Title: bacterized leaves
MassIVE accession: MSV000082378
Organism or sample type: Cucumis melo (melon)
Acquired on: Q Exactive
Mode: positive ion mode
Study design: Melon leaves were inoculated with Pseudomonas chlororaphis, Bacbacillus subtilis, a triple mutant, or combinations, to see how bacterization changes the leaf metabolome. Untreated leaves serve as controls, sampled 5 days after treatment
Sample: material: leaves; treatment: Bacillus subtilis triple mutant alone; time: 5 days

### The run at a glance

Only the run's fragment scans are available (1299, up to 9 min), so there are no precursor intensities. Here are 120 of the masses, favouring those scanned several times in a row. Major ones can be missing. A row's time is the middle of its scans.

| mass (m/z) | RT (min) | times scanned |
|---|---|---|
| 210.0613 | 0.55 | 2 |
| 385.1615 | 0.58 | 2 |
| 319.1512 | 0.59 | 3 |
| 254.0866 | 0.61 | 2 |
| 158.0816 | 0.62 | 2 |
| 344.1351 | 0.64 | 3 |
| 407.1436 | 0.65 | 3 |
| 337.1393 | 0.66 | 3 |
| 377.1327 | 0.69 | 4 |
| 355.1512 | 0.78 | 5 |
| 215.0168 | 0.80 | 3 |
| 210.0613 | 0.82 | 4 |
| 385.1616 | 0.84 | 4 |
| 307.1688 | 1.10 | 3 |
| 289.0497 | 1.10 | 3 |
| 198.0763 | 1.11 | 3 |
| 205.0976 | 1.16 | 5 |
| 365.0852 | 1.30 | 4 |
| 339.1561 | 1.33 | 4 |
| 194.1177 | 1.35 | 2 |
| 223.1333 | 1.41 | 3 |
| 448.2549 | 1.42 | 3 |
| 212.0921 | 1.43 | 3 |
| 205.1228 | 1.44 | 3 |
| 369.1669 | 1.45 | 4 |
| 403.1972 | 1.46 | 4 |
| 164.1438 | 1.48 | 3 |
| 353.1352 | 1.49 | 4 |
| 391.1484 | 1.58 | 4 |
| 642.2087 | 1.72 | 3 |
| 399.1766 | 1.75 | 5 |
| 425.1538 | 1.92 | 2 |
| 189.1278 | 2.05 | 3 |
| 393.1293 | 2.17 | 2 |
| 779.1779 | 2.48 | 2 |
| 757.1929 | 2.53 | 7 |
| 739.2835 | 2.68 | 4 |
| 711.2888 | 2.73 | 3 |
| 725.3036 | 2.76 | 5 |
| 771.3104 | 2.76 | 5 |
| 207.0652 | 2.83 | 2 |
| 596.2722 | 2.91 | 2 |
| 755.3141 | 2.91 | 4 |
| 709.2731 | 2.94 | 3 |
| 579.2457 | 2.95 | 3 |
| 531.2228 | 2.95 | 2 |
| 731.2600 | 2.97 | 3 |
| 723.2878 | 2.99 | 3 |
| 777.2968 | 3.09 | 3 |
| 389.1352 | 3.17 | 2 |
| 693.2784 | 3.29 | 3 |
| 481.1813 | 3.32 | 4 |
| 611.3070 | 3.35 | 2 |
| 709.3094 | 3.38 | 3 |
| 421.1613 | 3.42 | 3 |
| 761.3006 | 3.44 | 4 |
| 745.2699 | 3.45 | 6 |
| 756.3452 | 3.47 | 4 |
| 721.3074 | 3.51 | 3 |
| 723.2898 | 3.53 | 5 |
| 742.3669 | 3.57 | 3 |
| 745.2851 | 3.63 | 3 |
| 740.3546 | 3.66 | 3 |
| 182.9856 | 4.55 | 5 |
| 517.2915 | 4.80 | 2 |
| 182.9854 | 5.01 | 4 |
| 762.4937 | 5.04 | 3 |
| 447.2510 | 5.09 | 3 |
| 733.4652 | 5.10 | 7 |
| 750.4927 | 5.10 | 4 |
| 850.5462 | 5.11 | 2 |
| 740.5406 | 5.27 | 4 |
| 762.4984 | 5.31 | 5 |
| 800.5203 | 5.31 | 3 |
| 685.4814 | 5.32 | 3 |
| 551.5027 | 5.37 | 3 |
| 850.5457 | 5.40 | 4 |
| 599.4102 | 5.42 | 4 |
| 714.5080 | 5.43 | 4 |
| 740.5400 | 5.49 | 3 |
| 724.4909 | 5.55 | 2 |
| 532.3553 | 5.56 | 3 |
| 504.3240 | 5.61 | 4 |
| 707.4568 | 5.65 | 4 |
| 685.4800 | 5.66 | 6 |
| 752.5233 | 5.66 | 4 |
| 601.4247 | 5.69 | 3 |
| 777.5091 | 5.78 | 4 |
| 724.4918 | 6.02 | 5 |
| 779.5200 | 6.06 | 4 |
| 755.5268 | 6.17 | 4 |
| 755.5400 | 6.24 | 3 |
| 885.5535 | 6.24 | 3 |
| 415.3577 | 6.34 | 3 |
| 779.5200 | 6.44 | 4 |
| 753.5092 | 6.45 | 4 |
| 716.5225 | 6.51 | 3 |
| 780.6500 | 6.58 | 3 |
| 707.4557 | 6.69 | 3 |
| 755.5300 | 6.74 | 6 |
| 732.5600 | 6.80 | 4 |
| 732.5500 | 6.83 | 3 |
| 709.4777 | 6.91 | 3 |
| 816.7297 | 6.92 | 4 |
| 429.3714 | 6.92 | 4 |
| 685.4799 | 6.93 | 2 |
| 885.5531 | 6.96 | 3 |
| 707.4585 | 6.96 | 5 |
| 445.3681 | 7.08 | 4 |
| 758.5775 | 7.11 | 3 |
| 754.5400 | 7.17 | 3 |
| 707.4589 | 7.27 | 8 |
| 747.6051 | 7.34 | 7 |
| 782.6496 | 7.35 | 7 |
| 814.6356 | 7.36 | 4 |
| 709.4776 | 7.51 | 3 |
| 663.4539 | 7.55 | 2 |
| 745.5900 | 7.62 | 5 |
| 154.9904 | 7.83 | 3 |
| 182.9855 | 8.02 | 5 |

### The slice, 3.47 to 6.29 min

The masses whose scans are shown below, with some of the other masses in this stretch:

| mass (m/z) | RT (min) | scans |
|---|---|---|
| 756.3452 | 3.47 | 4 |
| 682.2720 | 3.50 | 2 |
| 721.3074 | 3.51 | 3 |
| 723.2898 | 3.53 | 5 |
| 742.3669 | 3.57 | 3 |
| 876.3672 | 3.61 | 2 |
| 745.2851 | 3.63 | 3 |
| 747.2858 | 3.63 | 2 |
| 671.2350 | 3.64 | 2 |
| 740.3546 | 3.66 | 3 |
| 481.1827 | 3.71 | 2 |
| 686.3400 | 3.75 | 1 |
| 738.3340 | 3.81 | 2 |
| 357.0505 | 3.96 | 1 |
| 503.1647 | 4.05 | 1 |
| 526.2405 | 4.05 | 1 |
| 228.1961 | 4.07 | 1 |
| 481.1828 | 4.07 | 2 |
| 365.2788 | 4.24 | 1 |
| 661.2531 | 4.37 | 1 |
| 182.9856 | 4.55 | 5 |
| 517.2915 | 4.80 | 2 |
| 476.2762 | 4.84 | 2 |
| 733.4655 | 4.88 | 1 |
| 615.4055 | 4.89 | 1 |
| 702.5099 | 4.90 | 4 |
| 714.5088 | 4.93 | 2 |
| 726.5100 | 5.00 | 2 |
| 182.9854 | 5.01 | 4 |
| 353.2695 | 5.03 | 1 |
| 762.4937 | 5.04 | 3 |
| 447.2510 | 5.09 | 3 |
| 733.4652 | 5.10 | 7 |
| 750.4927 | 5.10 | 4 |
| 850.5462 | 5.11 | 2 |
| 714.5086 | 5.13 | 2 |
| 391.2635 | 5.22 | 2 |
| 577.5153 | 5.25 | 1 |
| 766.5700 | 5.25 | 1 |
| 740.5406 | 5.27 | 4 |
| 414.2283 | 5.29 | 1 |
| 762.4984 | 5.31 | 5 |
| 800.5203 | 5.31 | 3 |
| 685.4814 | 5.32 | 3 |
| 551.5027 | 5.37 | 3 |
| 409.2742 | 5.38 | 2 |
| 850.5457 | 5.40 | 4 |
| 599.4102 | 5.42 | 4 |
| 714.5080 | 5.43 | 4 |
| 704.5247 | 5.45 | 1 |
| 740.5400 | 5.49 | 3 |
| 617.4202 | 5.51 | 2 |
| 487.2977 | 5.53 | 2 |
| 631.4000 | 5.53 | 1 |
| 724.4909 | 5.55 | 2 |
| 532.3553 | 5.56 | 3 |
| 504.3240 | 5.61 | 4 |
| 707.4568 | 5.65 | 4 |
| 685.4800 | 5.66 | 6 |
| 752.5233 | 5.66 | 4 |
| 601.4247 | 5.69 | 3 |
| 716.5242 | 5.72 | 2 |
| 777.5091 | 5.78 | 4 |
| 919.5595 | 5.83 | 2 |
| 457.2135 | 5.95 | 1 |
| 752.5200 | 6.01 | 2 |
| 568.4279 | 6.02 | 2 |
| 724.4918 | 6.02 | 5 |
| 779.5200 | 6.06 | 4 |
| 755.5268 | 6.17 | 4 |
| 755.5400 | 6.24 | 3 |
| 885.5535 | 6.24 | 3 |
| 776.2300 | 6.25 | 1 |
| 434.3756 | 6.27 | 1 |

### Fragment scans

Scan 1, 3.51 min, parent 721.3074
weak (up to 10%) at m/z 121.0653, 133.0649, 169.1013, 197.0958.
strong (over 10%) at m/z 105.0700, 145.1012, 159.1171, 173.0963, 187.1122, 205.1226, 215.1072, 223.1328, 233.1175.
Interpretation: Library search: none. Tentative formulas, best first: C36H49O15+ 0.83. The first would be C36H48O15 as [M+H]+. Under C36H49O15+: peaks explained: 233.1175 C14H17O3+, 223.1328 C13H19O3+, 215.1072 C14H15O2+, 205.1226 C13H17O2+, 197.0958 C14H13O+, 187.1122 C13H15O+, 173.0963 C12H13O+, 169.1013 C13H13+, 159.1171 C12H15+, 145.1012 C11H13+, 133.0649 C9H9O+, 121.0653 C8H9O+, 105.0700 C8H9+.

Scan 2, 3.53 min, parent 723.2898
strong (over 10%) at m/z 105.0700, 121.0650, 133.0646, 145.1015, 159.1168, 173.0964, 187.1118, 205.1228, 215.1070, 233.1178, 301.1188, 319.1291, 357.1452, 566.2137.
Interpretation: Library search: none. No confident formula. By mass alone: 159.1168 C12H15+, 145.1015 C11H13+, 121.0650 C8H9O+, 105.0700 C8H9+.

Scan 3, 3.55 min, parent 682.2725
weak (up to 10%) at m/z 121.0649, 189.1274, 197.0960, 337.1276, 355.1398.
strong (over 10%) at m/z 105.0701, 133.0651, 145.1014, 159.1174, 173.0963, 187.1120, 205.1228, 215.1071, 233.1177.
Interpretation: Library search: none. Tentative formulas, best first: C32H44NO15+ 0.77. The first would be C32H40O15 as [M+NH4]+. Under C32H44NO15+: fragment formulas: 355.1398 C17H23O8+, 337.1276 C17H21O7+, 233.1177 C14H17O3+, 215.1071 C14H15O2+, 205.1228 C13H17O2+, 197.0960 C14H13O+, 189.1274 C13H17O+, 187.1120 C13H15O+, 173.0963 C12H13O+, 159.1174 C12H15+, 145.1014 C11H13+, 133.0651 C9H9O+, 121.0649 C8H9O+, 105.0701 C8H9+.

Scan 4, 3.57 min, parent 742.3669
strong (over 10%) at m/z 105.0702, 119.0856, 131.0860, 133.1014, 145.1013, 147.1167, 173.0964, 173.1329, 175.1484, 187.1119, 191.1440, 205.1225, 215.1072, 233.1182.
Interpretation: Ion formula probably C36H56NO15+. A better scan would help confirm this.
Peak assignments:
233.1182 C14H17O3+
215.1072 C14H15O2+
205.1225 C13H17O2+
191.1440 C13H19O+
187.1119 C13H15O+
175.1484 C13H19+
173.1329 C13H17+
173.0964 C12H13O+
147.1167 C11H15+
145.1013 C11H13+
133.1014 C10H13+
131.0860 C10H11+
119.0856 C9H11+
105.0702 C8H9+

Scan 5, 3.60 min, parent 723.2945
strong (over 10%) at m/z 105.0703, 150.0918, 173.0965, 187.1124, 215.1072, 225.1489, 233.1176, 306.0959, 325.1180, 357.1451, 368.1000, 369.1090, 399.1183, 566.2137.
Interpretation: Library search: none. No confident formula. By mass alone: 150.0918 C9H12NO+, 105.0703 C8H9+.

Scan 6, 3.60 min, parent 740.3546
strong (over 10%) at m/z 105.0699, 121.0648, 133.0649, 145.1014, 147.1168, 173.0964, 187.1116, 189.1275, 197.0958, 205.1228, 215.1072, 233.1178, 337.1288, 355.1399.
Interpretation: Ion formula probably C36H54NO15+.
Peak assignments:
355.1399 C17H23O8+
337.1288 C17H21O7+
233.1178 C14H17O3+
215.1072 C14H15O2+
205.1228 C13H17O2+
197.0958 C14H13O+
189.1275 C13H17O+
187.1116 C13H15O+
173.0964 C12H13O+
147.1168 C11H15+
145.1014 C11H13+
133.0649 C9H9O+
121.0648 C8H9O+
105.0699 C8H9+

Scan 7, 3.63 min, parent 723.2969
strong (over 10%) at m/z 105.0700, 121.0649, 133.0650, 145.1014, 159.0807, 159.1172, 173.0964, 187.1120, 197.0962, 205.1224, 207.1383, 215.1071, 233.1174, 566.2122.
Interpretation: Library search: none. Tentative formulas, best first: C46H43O8+ 0.15; C34H47N2O15+ 0.09. By mass alone: 159.1172 C12H15+, 145.1014 C11H13+, 121.0649 C8H9O+, 105.0700 C8H9+.

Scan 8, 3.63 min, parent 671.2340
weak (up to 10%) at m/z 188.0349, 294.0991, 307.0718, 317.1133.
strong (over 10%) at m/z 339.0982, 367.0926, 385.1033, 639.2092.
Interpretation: Ion formula probably C35H35N4O10+.
Peak assignments:
639.2092 C34H31N4O9+ loss of CH4O
385.1033 C19H17N2O7+
367.0926 C19H15N2O6+
339.0982 C18H15N2O5+
317.1133 C16H17N2O5+
307.0718 C17H11N2O4+
188.0349 C10H6NO3+

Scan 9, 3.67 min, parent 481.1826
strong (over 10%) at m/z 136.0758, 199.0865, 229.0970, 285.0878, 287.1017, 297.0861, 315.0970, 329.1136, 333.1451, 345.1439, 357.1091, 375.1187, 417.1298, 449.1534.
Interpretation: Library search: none. No confident formula. By mass alone: 136.0758 C8H10NO+. Often a marker: 136.0758 (tyrosine immonium); isomers are possible.

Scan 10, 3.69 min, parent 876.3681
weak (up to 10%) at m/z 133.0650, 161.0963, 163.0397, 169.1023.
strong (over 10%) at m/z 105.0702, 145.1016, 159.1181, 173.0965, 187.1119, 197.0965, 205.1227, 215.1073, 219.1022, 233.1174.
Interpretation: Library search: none. No confident formula. By mass alone: 145.1016 C11H13+, 105.0702 C8H9+.

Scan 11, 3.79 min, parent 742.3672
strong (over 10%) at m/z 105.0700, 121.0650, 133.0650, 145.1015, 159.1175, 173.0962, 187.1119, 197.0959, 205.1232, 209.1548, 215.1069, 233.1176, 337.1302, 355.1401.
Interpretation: Ion C36H56NO15+, likely [M+NH4]+ of C36H52O15; structure open.
Peak assignments:
355.1401 C17H23O8+
337.1302 C17H21O7+
233.1176 C14H17O3+
215.1069 C14H15O2+
209.1548 C13H21O2+
205.1232 C13H17O2+
197.0959 C14H13O+
187.1119 C13H15O+
173.0962 C12H13O+
159.1175 C12H15+
145.1015 C11H13+
133.0650 C9H9O+
121.0650 C8H9O+
105.0700 C8H9+

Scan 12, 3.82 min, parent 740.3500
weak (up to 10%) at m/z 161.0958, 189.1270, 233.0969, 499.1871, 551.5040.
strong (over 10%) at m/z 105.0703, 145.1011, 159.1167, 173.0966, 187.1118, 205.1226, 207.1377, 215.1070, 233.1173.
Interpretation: Ion formula probably C36H54NO15+.
Peak assignments:
233.1173 C14H17O3+
233.0969 C17H13O+
215.1070 C14H15O2+
207.1377 C13H19O2+
205.1226 C13H17O2+
189.1270 C13H17O+
187.1118 C13H15O+
173.0966 C12H13O+
161.0958 C11H13O+
159.1167 C12H15+
145.1011 C11H13+
105.0703 C8H9+

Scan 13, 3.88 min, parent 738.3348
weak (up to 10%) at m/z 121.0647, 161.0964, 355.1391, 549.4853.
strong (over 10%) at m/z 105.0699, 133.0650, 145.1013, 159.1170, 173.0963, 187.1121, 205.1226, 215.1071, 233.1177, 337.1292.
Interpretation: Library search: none. Tentative formulas, best first: C36H52NO15+ 0.49. By mass alone: 159.1170 C12H15+, 145.1013 C11H13+, 105.0699 C8H9+.

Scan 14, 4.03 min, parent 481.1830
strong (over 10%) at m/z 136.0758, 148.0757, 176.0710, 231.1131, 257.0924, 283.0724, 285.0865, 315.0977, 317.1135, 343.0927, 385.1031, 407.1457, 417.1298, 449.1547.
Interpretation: Reads as metal adduct ion.

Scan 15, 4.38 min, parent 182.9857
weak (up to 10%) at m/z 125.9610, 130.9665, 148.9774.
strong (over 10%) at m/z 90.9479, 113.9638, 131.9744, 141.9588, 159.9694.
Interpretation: Reads as inorganic or metal-containing ion.

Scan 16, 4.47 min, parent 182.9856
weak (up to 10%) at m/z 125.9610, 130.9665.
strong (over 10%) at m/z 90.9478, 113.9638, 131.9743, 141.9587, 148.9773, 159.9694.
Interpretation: Reads as inorganic or metal-containing ion.

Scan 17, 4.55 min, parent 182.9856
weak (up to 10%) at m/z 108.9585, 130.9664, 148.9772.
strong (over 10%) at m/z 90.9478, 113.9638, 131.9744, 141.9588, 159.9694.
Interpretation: Reads as inorganic or metal-containing ion.

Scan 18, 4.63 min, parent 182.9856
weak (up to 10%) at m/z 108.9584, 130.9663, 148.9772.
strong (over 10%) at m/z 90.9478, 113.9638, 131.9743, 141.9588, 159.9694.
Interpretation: Reads as inorganic or metal-containing ion.

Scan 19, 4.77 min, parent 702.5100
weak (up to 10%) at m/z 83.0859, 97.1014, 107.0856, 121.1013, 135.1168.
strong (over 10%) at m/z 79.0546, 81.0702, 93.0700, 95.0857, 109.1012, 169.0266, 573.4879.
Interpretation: [M+NH4]+ of C38H69O8P; a weak lead is CCC=CCC=CCC=CCCCCCCCC(=O)OC(COC(=O)CCCCCCCCCCCCCCC)COP(=O)(O)OC or something close to it.
Peak assignments:
573.4879 C37H65O4+
169.0266 C4H10O5P+
135.1168 C10H15+
121.1013 C9H13+
109.1012 C8H13+
107.0856 C8H11+
97.1014 C7H13+
95.0857 C7H11+
93.0700 C7H9+
83.0859 C6H11+
81.0702 C6H9+
79.0546 C6H7+

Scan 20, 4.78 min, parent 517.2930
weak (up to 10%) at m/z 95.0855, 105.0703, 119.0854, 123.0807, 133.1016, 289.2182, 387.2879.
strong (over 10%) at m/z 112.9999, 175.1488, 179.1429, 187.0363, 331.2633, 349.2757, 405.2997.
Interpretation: Ion formula probably C26H46O8P+.
Peak assignments:
405.2997 C25H41O4+
387.2879 C25H39O3+
349.2757 C22H37O3+
331.2633 C22H35O2+
187.0363 C4H12O6P+
179.1429 C12H19O+
175.1488 C13H19+
133.1016 C10H13+
123.0807 C8H11O+
119.0854 C9H11+
112.9999 CH6O4P+
105.0703 C8H9+
95.0855 C7H11+

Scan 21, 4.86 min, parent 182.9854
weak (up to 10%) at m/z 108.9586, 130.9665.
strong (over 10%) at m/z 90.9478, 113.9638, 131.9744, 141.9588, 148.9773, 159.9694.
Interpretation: Reads as inorganic or metal-containing ion.

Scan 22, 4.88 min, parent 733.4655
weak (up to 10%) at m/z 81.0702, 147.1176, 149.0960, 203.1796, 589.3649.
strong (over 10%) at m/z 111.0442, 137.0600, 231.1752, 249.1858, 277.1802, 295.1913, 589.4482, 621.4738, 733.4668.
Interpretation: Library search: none. Tentative formulas, best first: C40H65N2O10+ 0.14; C43H66NaO8+ 0.09. By mass alone: 147.1176 C11H15+, 111.0442 C6H7O2+, 81.0702 C6H9+.

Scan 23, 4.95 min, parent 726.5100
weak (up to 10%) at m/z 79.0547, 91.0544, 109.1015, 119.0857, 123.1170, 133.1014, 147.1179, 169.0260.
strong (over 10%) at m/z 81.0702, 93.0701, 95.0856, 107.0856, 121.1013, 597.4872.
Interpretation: The ion is C40H73NO8P+. Likely class: Glycerophospholipids.
Peak assignments:
169.0260 C4H10O5P+
147.1179 C11H15+
133.1014 C10H13+
123.1170 C9H15+
121.1013 C9H13+
119.0857 C9H11+
109.1015 C8H13+
107.0856 C8H11+
95.0856 C7H11+
93.0701 C7H9+
91.0544 C7H7+
81.0702 C6H9+
79.0547 C6H7+

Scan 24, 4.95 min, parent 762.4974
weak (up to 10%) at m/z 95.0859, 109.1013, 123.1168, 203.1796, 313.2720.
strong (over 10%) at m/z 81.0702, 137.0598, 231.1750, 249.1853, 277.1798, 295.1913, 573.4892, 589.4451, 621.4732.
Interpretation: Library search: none. No confident formula. By mass alone: 123.1168 C9H15+, 109.1013 C8H13+, 95.0859 C7H11+, 81.0702 C6H9+.

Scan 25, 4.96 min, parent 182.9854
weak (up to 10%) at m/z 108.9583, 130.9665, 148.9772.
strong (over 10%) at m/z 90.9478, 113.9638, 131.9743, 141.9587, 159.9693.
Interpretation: Reads as iron adduct ion (FeC5H7N2O2+).

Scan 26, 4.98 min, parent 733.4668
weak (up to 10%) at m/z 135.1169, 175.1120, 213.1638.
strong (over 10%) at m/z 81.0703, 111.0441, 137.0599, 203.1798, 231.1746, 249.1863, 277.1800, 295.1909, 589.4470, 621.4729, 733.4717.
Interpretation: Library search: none. Tentative formulas, best first: C45H65O8+ 0.32; C38H70O11P+ 0.29. By mass alone: 135.1169 C10H15+, 111.0441 C6H7O2+, 81.0703 C6H9+.

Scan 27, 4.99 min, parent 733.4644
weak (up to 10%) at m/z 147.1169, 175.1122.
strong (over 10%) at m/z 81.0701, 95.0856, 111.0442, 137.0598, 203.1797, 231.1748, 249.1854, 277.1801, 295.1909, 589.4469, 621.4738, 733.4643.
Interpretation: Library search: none. Tentative formulas, best first: C40H65N2O10+ 0.24. By mass alone: 147.1169 C11H15+, 111.0442 C6H7O2+, 95.0856 C7H11+, 81.0701 C6H9+.

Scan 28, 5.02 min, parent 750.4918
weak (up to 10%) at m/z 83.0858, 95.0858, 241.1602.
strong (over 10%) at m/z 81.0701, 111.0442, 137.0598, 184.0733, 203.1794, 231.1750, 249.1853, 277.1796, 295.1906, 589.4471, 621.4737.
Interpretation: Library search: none. Tentative formulas, best first: C38H73NO11P+ 0.32. By mass alone: 111.0442 C6H7O2+, 83.0858 C6H11+, 81.0701 C6H9+.

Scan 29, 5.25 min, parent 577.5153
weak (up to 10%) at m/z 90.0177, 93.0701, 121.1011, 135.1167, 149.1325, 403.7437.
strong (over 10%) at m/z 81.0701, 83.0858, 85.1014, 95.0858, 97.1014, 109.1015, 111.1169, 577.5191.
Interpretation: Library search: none. No confident formula. By mass alone: 149.1325 C11H17+, 135.1167 C10H15+, 121.1011 C9H13+, 111.1169 C8H15+, 109.1015 C8H13+, 97.1014 C7H13+, 95.0858 C7H11+, 93.0701 C7H9+, 85.1014 C6H13+, 83.0858 C6H11+, 81.0701 C6H9+.

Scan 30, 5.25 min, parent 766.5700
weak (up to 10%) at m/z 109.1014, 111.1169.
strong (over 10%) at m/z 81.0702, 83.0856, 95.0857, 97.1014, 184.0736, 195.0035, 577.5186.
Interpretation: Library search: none. No confident formula. By mass alone: 111.1169 C8H15+, 109.1014 C8H13+, 97.1014 C7H13+, 95.0857 C7H11+, 83.0856 C6H11+, 81.0702 C6H9+.

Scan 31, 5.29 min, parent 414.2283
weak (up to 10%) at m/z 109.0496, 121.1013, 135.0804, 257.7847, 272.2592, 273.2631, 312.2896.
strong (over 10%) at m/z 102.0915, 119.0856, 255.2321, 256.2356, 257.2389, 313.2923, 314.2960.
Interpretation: Ion formula probably C24H32NO5+.

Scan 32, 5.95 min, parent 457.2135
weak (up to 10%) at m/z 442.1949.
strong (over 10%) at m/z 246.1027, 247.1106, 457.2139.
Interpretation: Tentatively Sudan Black B, CC1(C)Nc2cccc3c(N=Nc4ccc(N=Nc5ccccc5)c5ccccc45)ccc(c23)N1 (C29H24N6, [M+H]+).
Peak assignments:
457.2139 C29H25N6+ (precursor)
247.1106 C16H13N3+•
246.1027 C16H12N3+
Candidates for C29H24N6 [M+H]+, with the chance of each:
Sudan Black B, CC1(C)Nc2cccc3c(N=Nc4ccc(N=Nc5ccccc5)c5ccccc45)ccc(c23)N1 (67%)
CC1(C)Nc2cccc3ccc(N=Nc4ccc(N=Nc5ccccc5)c5ccccc45)c(c23)N1 (8%)
something else (25%)

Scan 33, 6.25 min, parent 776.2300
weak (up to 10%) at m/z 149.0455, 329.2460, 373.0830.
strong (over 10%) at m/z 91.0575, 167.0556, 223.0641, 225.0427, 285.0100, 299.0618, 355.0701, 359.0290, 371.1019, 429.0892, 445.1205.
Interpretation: Reads as siloxane background ion.

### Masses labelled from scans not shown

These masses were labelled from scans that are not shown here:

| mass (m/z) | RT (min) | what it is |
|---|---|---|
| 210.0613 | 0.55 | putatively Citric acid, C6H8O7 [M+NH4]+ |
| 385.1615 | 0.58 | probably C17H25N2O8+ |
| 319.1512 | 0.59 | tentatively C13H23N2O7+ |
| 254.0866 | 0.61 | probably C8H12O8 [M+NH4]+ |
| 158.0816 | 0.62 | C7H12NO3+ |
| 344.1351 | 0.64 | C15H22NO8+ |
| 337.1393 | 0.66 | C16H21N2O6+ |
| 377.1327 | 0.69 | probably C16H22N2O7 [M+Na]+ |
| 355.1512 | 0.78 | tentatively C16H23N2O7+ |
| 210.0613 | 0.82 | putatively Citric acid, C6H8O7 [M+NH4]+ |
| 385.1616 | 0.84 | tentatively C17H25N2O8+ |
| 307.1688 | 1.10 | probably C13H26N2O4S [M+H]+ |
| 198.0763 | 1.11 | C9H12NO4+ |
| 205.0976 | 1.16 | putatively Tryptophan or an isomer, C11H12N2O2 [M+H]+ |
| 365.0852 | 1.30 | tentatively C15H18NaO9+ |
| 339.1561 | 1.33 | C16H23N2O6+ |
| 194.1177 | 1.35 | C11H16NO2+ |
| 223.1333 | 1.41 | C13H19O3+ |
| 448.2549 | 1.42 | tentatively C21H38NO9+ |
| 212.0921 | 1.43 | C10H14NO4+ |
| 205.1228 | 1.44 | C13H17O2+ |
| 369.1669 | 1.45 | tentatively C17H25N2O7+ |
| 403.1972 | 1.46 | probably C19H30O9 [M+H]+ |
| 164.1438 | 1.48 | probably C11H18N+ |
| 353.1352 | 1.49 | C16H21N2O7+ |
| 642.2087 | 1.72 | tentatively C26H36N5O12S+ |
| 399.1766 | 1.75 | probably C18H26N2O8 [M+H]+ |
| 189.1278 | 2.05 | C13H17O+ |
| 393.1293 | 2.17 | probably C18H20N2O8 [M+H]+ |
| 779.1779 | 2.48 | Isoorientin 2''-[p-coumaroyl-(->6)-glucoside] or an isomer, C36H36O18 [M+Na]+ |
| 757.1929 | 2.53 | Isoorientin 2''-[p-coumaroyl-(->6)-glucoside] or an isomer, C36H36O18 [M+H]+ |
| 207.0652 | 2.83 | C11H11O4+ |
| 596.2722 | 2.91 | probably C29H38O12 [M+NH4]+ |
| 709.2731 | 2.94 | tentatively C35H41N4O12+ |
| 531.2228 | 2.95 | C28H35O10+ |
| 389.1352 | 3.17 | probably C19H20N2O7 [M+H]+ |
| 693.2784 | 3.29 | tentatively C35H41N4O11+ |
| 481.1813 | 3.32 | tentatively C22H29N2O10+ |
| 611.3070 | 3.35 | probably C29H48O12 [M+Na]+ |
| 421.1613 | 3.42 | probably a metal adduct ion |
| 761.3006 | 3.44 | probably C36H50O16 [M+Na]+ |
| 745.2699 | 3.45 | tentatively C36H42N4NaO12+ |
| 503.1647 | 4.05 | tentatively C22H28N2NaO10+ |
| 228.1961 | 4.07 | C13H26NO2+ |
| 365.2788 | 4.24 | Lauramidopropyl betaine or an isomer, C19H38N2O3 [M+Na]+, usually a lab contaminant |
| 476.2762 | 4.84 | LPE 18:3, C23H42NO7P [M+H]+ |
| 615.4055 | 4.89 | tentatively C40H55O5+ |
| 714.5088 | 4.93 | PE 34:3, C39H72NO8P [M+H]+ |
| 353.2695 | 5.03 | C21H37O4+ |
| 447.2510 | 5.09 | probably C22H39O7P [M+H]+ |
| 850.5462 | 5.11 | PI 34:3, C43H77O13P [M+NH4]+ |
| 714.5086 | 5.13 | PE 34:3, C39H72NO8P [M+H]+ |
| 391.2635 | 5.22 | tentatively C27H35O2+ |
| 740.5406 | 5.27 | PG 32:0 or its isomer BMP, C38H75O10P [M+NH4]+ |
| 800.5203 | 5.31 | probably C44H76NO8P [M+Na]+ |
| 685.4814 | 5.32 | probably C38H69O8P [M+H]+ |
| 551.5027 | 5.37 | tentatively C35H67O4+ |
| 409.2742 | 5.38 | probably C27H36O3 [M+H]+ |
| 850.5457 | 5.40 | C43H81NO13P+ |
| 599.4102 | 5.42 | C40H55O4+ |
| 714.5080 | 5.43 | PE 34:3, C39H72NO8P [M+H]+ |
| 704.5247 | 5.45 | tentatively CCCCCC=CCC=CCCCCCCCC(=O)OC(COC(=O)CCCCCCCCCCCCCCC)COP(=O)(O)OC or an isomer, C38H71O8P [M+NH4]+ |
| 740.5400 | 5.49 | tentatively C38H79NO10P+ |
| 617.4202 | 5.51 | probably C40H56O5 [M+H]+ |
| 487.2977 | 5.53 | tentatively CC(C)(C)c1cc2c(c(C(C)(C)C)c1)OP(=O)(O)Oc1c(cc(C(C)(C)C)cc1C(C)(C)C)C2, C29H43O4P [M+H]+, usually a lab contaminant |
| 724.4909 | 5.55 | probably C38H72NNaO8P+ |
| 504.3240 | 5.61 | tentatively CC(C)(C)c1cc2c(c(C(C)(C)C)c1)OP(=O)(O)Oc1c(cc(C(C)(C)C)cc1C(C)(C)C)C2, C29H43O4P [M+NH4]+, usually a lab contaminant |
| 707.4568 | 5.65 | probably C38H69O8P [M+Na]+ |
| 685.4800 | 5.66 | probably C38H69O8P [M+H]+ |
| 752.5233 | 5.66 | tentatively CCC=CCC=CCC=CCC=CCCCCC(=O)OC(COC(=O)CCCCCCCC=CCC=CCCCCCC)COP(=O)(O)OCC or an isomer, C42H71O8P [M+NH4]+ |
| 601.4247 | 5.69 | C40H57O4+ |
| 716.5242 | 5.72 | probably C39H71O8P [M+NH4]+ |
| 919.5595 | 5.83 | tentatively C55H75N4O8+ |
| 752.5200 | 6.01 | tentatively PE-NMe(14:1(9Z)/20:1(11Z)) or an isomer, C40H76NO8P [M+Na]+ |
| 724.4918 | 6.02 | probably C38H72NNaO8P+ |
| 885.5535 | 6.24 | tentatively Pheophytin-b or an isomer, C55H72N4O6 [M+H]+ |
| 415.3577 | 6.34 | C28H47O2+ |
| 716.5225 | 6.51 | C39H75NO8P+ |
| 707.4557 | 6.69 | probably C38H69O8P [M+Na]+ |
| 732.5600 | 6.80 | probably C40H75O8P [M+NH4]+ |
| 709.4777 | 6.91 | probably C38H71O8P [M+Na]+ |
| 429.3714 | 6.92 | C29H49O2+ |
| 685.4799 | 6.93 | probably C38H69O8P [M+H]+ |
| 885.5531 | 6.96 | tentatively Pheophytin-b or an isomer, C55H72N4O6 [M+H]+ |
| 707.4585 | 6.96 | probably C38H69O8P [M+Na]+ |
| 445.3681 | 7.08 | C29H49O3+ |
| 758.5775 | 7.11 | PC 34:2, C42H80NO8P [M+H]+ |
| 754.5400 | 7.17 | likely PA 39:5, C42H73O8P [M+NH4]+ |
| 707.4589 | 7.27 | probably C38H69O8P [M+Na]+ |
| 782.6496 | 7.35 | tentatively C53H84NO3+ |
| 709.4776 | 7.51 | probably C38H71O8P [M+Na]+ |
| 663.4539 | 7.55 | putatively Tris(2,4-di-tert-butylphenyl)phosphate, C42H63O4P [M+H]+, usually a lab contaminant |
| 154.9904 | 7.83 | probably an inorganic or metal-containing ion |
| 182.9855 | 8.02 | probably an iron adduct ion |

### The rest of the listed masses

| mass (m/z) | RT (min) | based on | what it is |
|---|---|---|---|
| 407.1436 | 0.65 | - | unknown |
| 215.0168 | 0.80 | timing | probably [M+Na]+ of the molecule that gives 210.0613 (putatively Citric acid) |
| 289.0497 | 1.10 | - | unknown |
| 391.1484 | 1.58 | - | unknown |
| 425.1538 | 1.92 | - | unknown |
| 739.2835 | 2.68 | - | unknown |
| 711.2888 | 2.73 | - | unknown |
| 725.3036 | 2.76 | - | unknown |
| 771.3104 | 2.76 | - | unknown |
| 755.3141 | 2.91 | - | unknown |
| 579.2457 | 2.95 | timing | probably [M+H]+ of the molecule that gives 596.2722 (C29H38O12) |
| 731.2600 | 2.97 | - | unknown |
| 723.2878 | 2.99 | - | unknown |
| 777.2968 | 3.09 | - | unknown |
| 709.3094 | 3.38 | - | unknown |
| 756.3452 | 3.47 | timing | probably [M+NH4]+ of the molecule that gives 761.3006 (C36H50O16) |
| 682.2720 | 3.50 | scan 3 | unknown |
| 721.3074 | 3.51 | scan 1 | unknown |
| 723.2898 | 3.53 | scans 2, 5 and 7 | unknown |
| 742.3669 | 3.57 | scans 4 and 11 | probably C36H52O15 [M+NH4]+ |
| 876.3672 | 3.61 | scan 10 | unknown |
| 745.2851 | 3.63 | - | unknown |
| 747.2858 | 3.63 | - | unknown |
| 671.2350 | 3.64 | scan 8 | tentatively C35H35N4O10+ |
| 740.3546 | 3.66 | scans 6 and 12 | tentatively C36H54NO15+ |
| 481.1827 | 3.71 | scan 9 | unknown |
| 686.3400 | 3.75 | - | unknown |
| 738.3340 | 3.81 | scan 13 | unknown |
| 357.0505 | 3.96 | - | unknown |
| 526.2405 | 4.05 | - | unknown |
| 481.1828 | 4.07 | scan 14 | probably a metal adduct ion |
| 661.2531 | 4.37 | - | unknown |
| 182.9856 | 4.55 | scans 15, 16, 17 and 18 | probably an inorganic or metal-containing ion |
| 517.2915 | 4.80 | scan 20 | tentatively C26H46O8P+ |
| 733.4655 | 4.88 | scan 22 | unknown |
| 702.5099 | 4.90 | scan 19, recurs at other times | tentatively CCC=CCC=CCC=CCCCCCCCC(=O)OC(COC(=O)CCCCCCCCCCCCCCC)COP(=O)(O)OC or an isomer, C38H69O8P [M+NH4]+ (perhaps background, or a peak's tail) |
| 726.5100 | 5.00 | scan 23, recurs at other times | C40H73NO8P+ (perhaps background, or a peak's tail) |
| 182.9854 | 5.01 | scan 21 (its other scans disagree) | probably an inorganic or metal-containing ion |
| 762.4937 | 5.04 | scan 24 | unknown |
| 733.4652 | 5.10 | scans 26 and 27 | unknown |
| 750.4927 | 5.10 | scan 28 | unknown |
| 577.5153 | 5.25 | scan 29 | unknown |
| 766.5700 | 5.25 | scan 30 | unknown |
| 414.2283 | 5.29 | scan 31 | tentatively C24H32NO5+ |
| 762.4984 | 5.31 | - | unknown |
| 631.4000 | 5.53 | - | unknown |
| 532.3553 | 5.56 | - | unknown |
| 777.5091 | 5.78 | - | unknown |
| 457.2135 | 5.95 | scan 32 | tentatively Sudan Black B, C29H24N6 [M+H]+, usually a lab contaminant |
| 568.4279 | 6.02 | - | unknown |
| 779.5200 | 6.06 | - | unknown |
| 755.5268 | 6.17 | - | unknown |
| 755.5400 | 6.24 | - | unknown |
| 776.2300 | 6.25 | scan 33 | probably a siloxane background ion |
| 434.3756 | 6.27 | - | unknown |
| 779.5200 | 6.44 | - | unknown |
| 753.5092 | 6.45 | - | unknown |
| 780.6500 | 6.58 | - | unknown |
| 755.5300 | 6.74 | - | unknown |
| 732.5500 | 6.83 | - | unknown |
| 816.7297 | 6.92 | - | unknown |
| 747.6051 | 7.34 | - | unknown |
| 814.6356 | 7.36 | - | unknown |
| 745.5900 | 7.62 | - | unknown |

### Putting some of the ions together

- At 0.82 min, 2 masses probably come from one molecule, putatively Citric acid (C6H8O7): 210.0613 [M+NH4]+ and 215.0168 [M+Na]+.
- At 2.91 min, 2 masses probably come from one molecule, C29H38O12: 596.2722 [M+NH4]+ and 579.2457 [M+H]+.
- At 3.44 min, 2 masses probably come from one molecule, C36H50O16: 761.3006 [M+Na]+ and 756.3452 [M+NH4]+.